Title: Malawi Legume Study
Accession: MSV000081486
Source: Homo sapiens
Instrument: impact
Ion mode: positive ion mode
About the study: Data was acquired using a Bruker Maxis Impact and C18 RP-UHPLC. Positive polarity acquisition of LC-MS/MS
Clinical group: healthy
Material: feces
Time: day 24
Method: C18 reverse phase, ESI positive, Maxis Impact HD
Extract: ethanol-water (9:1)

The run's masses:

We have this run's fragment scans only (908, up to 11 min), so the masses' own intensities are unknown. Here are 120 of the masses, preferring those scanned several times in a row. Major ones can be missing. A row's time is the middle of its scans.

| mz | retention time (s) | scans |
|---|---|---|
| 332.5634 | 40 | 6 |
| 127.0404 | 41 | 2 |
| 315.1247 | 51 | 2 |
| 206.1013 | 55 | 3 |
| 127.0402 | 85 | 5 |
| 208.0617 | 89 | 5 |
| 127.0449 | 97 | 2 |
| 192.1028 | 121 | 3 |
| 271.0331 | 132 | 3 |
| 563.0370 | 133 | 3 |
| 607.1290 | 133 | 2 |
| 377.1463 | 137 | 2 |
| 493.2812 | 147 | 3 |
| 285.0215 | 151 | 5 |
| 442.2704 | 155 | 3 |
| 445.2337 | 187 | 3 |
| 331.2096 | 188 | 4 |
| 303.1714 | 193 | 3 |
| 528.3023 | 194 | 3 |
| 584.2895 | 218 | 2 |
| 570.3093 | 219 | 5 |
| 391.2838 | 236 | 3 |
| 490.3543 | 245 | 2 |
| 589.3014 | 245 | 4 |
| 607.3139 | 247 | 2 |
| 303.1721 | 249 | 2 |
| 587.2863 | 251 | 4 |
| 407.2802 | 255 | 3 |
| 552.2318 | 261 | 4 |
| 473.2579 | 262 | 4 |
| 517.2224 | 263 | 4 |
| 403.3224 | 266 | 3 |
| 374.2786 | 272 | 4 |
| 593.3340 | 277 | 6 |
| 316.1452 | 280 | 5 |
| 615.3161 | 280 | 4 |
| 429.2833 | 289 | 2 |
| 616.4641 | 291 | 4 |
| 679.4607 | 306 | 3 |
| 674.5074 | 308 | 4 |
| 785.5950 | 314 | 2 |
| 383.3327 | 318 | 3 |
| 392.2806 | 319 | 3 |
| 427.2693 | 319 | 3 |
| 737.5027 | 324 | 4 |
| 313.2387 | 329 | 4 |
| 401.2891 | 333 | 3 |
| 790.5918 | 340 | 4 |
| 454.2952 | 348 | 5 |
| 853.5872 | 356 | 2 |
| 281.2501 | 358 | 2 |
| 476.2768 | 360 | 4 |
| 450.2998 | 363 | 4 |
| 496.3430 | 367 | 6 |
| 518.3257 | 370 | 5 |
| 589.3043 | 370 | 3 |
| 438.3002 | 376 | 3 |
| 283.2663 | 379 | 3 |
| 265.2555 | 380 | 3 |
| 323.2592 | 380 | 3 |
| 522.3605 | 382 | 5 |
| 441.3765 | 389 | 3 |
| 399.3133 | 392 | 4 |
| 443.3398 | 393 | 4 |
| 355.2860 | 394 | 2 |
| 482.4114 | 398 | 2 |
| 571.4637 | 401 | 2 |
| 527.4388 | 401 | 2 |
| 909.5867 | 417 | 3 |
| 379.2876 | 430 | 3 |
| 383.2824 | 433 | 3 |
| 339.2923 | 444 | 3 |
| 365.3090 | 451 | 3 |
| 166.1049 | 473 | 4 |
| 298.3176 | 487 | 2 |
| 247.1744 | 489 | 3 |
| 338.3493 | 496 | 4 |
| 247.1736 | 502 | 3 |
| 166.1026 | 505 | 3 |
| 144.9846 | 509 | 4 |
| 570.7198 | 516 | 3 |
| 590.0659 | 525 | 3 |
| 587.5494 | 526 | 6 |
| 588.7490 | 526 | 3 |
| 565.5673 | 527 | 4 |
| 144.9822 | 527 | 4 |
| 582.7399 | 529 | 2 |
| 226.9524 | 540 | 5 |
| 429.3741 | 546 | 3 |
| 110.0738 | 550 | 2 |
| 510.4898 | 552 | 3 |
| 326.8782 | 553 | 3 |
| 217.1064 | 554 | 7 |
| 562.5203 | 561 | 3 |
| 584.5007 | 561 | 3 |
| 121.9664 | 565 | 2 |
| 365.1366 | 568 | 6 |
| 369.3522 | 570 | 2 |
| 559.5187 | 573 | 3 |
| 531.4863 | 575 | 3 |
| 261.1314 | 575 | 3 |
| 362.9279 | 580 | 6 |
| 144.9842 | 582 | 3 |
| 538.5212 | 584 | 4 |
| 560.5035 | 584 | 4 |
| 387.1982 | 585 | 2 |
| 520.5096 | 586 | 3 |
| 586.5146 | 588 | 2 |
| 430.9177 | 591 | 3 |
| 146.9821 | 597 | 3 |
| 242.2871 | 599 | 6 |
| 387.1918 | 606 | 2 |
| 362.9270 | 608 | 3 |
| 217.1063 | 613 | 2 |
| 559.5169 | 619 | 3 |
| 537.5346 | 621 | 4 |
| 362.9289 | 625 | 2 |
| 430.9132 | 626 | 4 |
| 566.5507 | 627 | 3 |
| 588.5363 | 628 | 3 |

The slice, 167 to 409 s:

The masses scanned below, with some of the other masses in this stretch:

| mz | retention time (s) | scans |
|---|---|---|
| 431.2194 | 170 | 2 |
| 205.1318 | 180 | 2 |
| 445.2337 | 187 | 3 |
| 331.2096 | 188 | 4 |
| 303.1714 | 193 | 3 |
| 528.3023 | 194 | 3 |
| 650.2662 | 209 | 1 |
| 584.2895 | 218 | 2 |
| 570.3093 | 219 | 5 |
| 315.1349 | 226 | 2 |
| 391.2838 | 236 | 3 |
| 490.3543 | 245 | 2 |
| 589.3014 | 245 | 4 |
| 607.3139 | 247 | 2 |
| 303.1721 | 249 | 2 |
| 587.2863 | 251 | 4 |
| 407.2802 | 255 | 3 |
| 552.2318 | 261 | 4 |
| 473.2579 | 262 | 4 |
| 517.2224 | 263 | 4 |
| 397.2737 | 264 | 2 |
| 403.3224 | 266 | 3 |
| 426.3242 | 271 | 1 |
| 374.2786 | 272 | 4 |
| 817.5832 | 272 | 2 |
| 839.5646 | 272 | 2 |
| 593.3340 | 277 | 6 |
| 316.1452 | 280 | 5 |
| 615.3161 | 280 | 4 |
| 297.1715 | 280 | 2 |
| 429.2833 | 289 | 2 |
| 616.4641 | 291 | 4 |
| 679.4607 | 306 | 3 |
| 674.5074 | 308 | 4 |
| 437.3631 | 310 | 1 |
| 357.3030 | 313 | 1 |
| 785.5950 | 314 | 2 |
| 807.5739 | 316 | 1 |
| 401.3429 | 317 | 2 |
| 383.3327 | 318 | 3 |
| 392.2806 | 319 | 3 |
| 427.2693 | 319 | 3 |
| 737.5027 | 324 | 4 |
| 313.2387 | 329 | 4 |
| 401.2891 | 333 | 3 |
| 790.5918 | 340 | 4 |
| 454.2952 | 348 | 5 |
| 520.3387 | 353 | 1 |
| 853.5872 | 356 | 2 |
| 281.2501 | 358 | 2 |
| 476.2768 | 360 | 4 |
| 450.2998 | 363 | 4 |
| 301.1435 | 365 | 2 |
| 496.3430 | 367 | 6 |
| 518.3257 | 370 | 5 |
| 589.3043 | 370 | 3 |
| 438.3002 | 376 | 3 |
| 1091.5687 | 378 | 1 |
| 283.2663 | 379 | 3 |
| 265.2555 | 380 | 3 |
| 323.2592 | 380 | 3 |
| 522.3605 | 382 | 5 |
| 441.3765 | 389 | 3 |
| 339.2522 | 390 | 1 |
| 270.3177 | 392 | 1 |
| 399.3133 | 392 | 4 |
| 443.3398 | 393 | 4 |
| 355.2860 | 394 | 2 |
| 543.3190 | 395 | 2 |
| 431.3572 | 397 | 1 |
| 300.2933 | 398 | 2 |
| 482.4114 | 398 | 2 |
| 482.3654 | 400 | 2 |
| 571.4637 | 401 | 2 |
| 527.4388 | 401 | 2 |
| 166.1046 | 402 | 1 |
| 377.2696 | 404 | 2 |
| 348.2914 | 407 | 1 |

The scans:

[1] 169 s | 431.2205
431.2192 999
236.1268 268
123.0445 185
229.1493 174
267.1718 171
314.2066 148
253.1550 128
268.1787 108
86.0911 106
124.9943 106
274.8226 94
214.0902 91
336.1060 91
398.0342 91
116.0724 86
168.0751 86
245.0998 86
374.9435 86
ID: Tentative composition C23H31N2O6+. A better scan would help confirm this.

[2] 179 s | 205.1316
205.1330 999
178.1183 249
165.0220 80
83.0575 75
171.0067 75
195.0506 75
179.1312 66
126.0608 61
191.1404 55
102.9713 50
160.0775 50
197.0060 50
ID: The ion is C10H18N2NaO+. A better scan would help confirm this.

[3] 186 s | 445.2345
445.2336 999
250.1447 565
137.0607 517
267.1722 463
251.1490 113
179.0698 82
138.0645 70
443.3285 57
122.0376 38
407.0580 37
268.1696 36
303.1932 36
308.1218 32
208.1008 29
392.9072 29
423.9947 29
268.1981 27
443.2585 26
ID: Tentatively JBIR-94, COc1cc(CCC(=O)NCCCCNC(=O)CCc2ccc(O)c(OC)c2)ccc1O (C24H32N2O6, [M+H]+). Estimated probability 0.58.
Peak assignments:
137.0607 C8H9O2+
179.0698 C10H11O3+
250.1447 C14H20NO3+
267.1722 C14H23N2O3+
268.1696 C18H22NO+
445.2336 precursor
Ranked candidates for C24H32N2O6 [M+H]+:
JBIR-94, COc1cc(CCC(=O)NCCCCNC(=O)CCc2ccc(O)c(OC)c2)ccc1O (58%)
COc1ccc(CCC(=O)NCCCCNC(=O)CCc2ccc(OC)c(O)c2)cc1O (in silico) (3%)
none of these (39%)

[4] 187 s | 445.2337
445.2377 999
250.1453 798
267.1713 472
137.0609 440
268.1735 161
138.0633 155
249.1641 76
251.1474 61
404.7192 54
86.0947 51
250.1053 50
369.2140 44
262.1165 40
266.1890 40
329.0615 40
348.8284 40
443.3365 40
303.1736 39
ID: Tentative formulas, best first: C24H33N2O6+ 0.59. Under C24H33N2O6+: assigned ions: 303.1736 C22H23O+, 267.1713 C14H23N2O3+, 266.1890 C19H24N+, 250.1453 C14H20NO3+, 249.1641 C19H21+, 137.0609 C8H9O2+. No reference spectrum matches.

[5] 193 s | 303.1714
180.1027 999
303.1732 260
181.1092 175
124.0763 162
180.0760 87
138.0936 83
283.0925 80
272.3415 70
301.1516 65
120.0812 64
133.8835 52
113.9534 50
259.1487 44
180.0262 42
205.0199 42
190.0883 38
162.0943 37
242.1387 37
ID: Tentative composition C17H23N2O3+. Estimated probability 0.65.
Peak assignments:
120.0812 C8H10N+
124.0763 C7H10NO+
180.1027 C10H14NO2+
303.1732 precursor

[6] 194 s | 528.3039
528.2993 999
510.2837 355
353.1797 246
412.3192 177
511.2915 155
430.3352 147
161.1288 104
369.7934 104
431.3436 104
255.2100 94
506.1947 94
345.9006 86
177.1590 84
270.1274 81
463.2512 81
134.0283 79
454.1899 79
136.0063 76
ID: Tentative composition C27H46NO7S+. A better scan would help confirm this.

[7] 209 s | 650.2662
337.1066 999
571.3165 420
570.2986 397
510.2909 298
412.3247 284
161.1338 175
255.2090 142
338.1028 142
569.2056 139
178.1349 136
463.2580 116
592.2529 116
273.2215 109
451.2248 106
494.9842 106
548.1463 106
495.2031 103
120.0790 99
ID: Losses from the precursor: HPO3 to 570.2986. Low-mass fragments fit 161.1338 C12H17+. No confident formula. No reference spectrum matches.

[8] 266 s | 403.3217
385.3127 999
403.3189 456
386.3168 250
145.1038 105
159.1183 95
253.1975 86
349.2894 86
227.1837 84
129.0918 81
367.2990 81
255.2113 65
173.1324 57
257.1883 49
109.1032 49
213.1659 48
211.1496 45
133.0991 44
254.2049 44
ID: C26H43O3+; most likely C26H46O5 as [M+H-2H2O]+. No structure assigned. Estimated probability 0.83. Class: Steroids and steroid derivatives.
Peak assignments:
129.0918 C7H13O2+
173.1324 C13H17+
211.1496 C16H19+
255.2113 C19H27+
257.1883 C18H25O+
349.2894 C26H37+ loss of 3 H2O
367.2990 C26H39O+ loss of 2 H2O
385.3127 C26H41O2+ loss of H2O
403.3189 precursor
Ranked candidates for C26H46O5 [M+H-2H2O]+:
CC(CCC(O)CCO)C1CCC2C3C(O)CC4CC(O)CCC4(C)C3CC(O)C12C (10%)
CC(CCCC(O)CO)C1CCC2C3C(O)CC4CC(O)CCC4(C)C3CC(O)C12C (in silico) (6%)
CC(CC(O)CCCO)C1CCC2C3C(O)CC4CC(O)CCC4(C)C3CC(O)C12C (6%)
CC(O)C(O)CCC(C)C1CCC2C3C(O)CC4CC(O)CCC4(C)C3CC(O)C12C (3%)
none of these (75%)

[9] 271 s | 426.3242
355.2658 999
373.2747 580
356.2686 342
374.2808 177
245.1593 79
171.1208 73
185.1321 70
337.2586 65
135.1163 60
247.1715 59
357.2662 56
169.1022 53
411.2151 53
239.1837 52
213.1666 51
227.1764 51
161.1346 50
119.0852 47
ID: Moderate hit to cholic acid, CC(CCC(=O)O)C1CCC2C3C(O)CC4CC(O)CCC4(C)C3CC(O)C12C; C24H40O5 as [M+NH4]+. The formula is firmer than the structure.
Peak assignments:
119.0852 C9H11+
135.1163 C10H15+
185.1321 C14H17+
355.2658 C24H35O2+
373.2747 C24H37O3+ loss of 2 H2O + NH3

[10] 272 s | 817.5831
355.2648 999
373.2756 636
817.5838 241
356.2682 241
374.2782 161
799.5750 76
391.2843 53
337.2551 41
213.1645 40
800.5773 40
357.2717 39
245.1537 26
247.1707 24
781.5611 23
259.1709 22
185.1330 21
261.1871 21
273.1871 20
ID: Comes out with scan 9, and the two masses fit one molecule, C24H40O5, as [M+NH4]+ there and [2M+H]+ here. That would make the ion C48H81O10+.
Peak assignments:
213.1645 C16H21+
337.2551 C24H33O+
355.2648 C24H35O2+
373.2756 C24H37O3+
391.2843 C24H39O4+
799.5750 C48H79O9+ loss of H2O
817.5838 precursor

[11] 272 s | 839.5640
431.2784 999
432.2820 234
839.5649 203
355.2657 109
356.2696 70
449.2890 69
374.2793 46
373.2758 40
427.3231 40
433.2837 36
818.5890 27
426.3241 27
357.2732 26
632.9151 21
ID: Appears at about the same time as scan 9, and the two masses fit one molecule, C24H40O5, as [M+NH4]+ there and [2M+Na]+ here. That would make the ion C48H80NaO10+.
Peak assignments:
355.2657 C24H35O2+
373.2758 C24H37O3+
427.3231 C28H43O3+
839.5649 precursor

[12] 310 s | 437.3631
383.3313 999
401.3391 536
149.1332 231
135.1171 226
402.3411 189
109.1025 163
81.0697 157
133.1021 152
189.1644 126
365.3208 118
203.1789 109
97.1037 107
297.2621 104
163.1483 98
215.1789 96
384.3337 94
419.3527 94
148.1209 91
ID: C27H49O4+; most likely C27H48O4 as [M+H]+. No structure assigned. Estimated probability 0.98. Class: Steroids and steroid derivatives.
Peak assignments:
81.0697 C6H9+
109.1025 C8H13+
133.1021 C10H13+
135.1171 C10H15+
149.1332 C11H17+
163.1483 C12H19+
189.1644 C14H21+
203.1789 C15H23+
215.1789 C16H23+
365.3208 C27H41+
383.3313 C27H43O+ loss of 3 H2O
401.3391 C27H45O2+ loss of 2 H2O
419.3527 C27H47O3+ loss of H2O
Ranked candidates for C27H48O4 [M+H]+:
CC(CCC(O)C(C)(C)O)C1CCC2C3CC(O)C4CC(O)CCC4(C)C3CCC12C (in silico) (6%)
Cholestane-3,5,6,26-tetrol, CC(CO)CCCC(C)C1CCC2C3CC(O)C4(O)CC(O)CCC4(C)C3CCC12C (5%)
CC(CO)CCCC(C)C1CCC2C3C(O)C(O)C4CC(O)CCC4(C)C3CCC12C (4%)
CC(CCC(O)C(C)(C)O)C1CCC2C3C(O)CC4CC(O)CCC4(C)C3CCC12C (4%)
none of these (81%)

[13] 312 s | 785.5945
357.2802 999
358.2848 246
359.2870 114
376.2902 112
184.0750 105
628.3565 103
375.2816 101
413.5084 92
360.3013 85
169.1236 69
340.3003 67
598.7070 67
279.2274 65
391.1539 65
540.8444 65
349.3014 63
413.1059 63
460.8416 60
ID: The ion is C48H81O8+. Estimated probability 0.94.
Peak assignments:
169.1236 C10H17O2+
357.2802 C24H37O2+

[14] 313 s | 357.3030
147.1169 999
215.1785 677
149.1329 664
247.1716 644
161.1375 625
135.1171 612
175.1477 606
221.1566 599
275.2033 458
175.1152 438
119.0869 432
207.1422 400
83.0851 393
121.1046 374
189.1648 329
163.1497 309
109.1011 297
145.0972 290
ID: Low-mass fragments fit 149.1329 C11H17+, 147.1169 C11H15+, 135.1171 C10H15+, 109.1011 C8H13+, 83.0851 C6H11+. Tentative formulas, best first: C21H41O4+ 0.21. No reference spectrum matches.

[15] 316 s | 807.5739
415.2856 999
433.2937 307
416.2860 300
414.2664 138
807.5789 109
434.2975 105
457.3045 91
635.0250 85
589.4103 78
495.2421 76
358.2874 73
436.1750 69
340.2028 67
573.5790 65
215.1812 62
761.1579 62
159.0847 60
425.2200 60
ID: The ion is C48H80NaO8+. Estimated probability 0.95.
Peak assignments:
215.1812 C16H23+
415.2856 C26H39O4+
425.2200 C22H33O8+
457.3045 C30H42NaO2+
807.5789 precursor

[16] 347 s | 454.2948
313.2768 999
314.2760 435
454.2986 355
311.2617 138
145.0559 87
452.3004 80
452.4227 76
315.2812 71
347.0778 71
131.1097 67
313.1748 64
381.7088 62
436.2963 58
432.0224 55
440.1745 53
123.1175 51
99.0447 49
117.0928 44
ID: lysophosphatidylethanolamine; LPE 16:0; C21H44NO7P; [M+H]+.
Peak assignments:
99.0447 C5H7O2+
123.1175 C9H15+

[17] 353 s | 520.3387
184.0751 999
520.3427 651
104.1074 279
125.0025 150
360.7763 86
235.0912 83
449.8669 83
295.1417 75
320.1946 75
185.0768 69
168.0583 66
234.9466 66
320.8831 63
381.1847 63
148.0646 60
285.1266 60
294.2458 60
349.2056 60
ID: Level 3: LPC 18:2 | C26H50NO7P | [M+H]+.
Peak assignments:
104.1074 C5H14NO+
184.0751 C12H10NO+
520.3427 precursor

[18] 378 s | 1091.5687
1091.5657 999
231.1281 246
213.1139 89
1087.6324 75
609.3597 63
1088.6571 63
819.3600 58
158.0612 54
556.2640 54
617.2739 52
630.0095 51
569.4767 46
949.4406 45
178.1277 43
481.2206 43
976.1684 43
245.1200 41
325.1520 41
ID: The ion is C51H88NaO23+. Another ion of the same compound would help confirm this.

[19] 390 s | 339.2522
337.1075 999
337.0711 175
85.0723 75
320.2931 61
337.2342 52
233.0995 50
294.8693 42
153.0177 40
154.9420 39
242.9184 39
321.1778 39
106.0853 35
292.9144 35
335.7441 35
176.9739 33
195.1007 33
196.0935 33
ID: Tentative composition C20H35O4+. A better scan would help confirm this. Much of the strong signal is not assigned to this ion.

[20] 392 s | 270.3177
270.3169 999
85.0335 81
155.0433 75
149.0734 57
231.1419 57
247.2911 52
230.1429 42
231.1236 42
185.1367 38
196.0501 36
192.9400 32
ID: Tentative composition C18H40N+. A better scan would help confirm this.

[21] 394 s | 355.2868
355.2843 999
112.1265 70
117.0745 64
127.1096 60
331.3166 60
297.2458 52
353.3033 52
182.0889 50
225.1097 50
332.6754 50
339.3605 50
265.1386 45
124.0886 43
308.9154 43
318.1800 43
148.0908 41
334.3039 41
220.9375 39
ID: Tentative composition C21H39O4+. A better scan would help confirm this.

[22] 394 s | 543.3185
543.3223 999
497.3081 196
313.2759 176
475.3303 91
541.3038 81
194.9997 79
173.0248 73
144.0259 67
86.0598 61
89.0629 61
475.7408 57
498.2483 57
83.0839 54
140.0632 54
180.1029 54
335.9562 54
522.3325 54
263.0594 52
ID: Low-mass fragments fit 86.0598 C4H8NO+. No confident formula. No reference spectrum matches.

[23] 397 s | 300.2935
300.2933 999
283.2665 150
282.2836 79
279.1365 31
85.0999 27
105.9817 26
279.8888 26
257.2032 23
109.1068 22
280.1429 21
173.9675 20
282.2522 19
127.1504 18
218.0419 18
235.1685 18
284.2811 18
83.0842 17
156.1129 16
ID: Losses from the precursor: NH3 to 283.2665, H2O to 282.2836. No confident formula. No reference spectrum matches.

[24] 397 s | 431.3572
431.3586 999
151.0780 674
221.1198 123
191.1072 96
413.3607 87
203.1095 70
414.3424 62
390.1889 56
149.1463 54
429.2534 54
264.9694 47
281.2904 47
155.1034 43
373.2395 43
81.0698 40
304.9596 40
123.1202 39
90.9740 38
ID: Low-mass fragments fit 81.0698 C6H9+. Tentative formulas, best first: C25H51O3S+ 0.08. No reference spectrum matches.

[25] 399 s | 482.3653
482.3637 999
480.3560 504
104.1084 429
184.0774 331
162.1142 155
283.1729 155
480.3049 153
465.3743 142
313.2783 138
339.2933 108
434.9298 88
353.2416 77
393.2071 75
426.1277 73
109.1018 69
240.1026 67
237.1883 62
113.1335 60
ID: Tentative composition C24H53NO6P+. A better scan would help confirm this.

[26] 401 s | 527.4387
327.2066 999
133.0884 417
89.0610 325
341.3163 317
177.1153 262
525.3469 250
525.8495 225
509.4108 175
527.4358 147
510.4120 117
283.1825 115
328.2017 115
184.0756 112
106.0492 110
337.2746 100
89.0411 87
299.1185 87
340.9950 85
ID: Losses from the precursor: NH3 to 510.4120. Low-mass fragments fit 106.0492 C3H8NO3+, 89.0610 C4H9O2+. Commonly read as 89.0610 (polyethylene glycol unit), though other structures fit. No confident formula. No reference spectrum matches.

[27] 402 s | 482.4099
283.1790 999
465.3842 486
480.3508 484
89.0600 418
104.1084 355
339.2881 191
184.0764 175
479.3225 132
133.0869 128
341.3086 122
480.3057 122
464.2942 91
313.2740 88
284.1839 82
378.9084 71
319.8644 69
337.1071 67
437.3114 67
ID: Losses from the precursor: NH3 to 465.3842. Low-mass fragments fit 89.0600 C4H9O2+. Commonly read as 89.0600 (polyethylene glycol unit), though other structures fit. No confident formula. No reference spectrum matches.

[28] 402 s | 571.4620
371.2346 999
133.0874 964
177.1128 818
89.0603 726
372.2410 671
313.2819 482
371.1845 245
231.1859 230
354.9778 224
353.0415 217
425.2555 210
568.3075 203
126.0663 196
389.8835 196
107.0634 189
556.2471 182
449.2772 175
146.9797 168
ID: Low-mass fragments fit 89.0603 C4H9O2+. Commonly read as 89.0603 (polyethylene glycol unit), though other structures fit. No confident formula. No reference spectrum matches.

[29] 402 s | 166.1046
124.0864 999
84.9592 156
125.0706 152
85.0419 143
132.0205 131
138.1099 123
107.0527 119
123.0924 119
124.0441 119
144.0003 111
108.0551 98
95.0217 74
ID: Losses from the precursor: CO to 138.1099. No confident formula. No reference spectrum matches.

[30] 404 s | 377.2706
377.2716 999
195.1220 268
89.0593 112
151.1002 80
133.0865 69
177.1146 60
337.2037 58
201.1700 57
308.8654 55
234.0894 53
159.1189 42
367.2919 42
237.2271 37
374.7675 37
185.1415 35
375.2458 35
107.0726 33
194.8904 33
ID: Tentative composition C23H37O4+. A better scan would help confirm this.

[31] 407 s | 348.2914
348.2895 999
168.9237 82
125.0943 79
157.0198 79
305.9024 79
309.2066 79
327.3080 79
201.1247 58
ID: Tentative composition C22H38NO2+. A better scan would help confirm this.

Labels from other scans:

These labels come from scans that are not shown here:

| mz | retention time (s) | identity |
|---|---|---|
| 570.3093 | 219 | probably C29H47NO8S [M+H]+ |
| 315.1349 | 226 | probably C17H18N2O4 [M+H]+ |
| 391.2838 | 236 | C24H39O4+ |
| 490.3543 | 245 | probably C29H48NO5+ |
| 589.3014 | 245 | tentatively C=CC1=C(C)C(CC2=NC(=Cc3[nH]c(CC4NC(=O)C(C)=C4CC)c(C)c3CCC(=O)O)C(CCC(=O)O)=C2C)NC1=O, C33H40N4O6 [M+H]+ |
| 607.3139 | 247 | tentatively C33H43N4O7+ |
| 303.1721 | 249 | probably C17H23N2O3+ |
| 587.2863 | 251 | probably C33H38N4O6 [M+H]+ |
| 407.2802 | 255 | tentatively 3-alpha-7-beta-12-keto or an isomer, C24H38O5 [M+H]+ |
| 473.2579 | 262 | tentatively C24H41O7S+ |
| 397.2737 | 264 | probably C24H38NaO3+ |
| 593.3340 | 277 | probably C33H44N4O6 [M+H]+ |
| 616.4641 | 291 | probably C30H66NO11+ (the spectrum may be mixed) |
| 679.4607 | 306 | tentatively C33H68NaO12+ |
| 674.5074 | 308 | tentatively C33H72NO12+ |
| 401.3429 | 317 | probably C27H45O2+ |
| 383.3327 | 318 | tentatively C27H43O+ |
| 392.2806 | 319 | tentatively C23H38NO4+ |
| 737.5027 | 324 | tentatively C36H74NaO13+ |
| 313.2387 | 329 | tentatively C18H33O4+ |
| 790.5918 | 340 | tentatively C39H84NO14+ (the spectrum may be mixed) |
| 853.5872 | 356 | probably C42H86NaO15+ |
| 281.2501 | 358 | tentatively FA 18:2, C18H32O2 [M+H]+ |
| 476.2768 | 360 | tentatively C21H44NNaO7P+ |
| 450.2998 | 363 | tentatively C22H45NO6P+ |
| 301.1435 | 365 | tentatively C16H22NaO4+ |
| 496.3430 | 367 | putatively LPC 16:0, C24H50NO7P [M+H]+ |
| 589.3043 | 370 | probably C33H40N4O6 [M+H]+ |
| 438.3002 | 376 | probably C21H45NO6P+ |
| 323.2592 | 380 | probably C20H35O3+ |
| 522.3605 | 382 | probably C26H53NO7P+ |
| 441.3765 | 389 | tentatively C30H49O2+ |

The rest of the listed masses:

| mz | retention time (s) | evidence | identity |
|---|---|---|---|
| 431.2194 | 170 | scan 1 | tentatively C23H31N2O6+ |
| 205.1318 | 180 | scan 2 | probably C10H18N2NaO+ |
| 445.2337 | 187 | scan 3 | tentatively JBIR-94, C24H32N2O6 [M+H]+ |
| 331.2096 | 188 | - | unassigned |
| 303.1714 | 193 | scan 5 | tentatively C17H23N2O3+ |
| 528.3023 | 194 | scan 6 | tentatively C27H46NO7S+ |
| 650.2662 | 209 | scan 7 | unassigned |
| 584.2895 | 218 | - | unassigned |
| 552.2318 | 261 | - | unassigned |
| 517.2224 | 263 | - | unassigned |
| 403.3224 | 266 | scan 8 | probably C26H46O5 [M+H-2H2O]+ |
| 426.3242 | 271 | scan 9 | tentatively cholic acid or an isomer, C24H40O5 [M+NH4]+ |
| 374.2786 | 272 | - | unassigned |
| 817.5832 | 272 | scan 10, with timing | probably [2M+H]+ of the molecule that gives 426.3242 (tentatively cholic acid or an isomer) |
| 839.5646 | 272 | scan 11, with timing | probably [2M+Na]+ of the molecule that gives 426.3242 (tentatively cholic acid or an isomer) |
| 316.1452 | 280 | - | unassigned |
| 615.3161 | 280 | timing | probably [M+Na]+ of the molecule that gives 593.3340 (C33H44N4O6) |
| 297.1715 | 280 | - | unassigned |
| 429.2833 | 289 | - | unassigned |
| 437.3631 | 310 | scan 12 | probably C27H48O4 [M+H]+ |
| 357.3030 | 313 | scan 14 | unassigned |
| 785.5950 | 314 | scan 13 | C48H81O8+ |
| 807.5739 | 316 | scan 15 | C48H80NaO8+ |
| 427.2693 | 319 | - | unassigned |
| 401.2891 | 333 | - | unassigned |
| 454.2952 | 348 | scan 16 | LPE 16:0, C21H44NO7P [M+H]+ |
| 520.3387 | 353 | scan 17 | LPC 18:2, C26H50NO7P [M+H]+ |
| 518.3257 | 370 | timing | probably [M+Na]+ of the molecule that gives 496.3430 (putatively LPC 16:0) |
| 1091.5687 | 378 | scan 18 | probably C51H88NaO23+ |
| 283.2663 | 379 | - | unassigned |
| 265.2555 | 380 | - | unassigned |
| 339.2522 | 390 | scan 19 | tentatively C20H35O4+ (the spectrum may be mixed) |
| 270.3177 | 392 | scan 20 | tentatively C18H40N+ |
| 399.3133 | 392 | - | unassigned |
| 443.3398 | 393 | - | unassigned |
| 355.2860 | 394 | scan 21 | tentatively C21H39O4+ |
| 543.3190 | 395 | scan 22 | unassigned |
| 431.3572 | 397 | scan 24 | unassigned |
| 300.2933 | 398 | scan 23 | unassigned |
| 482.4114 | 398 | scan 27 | unassigned |
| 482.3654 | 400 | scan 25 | tentatively C24H53NO6P+ |
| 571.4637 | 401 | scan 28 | unassigned |
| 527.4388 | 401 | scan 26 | unassigned |
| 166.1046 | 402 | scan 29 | unassigned |
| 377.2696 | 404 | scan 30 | tentatively C23H37O4+ |
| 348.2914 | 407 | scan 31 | tentatively C22H38NO2+ |

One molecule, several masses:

- At 271 s, 3 masses probably come from one molecule, tentatively cholic acid or an isomer (C24H40O5): 426.3242 [M+NH4]+, 817.5832 [2M+H]+ and 839.5646 [2M+Na]+.
- At 277 s, 2 masses probably come from one molecule, C33H44N4O6: 593.3340 [M+H]+ and 615.3161 [M+Na]+.
- At 367 s, 2 masses probably come from one molecule, putatively LPC 16:0 (C24H50NO7P): 496.3430 [M+H]+ and 518.3257 [M+Na]+.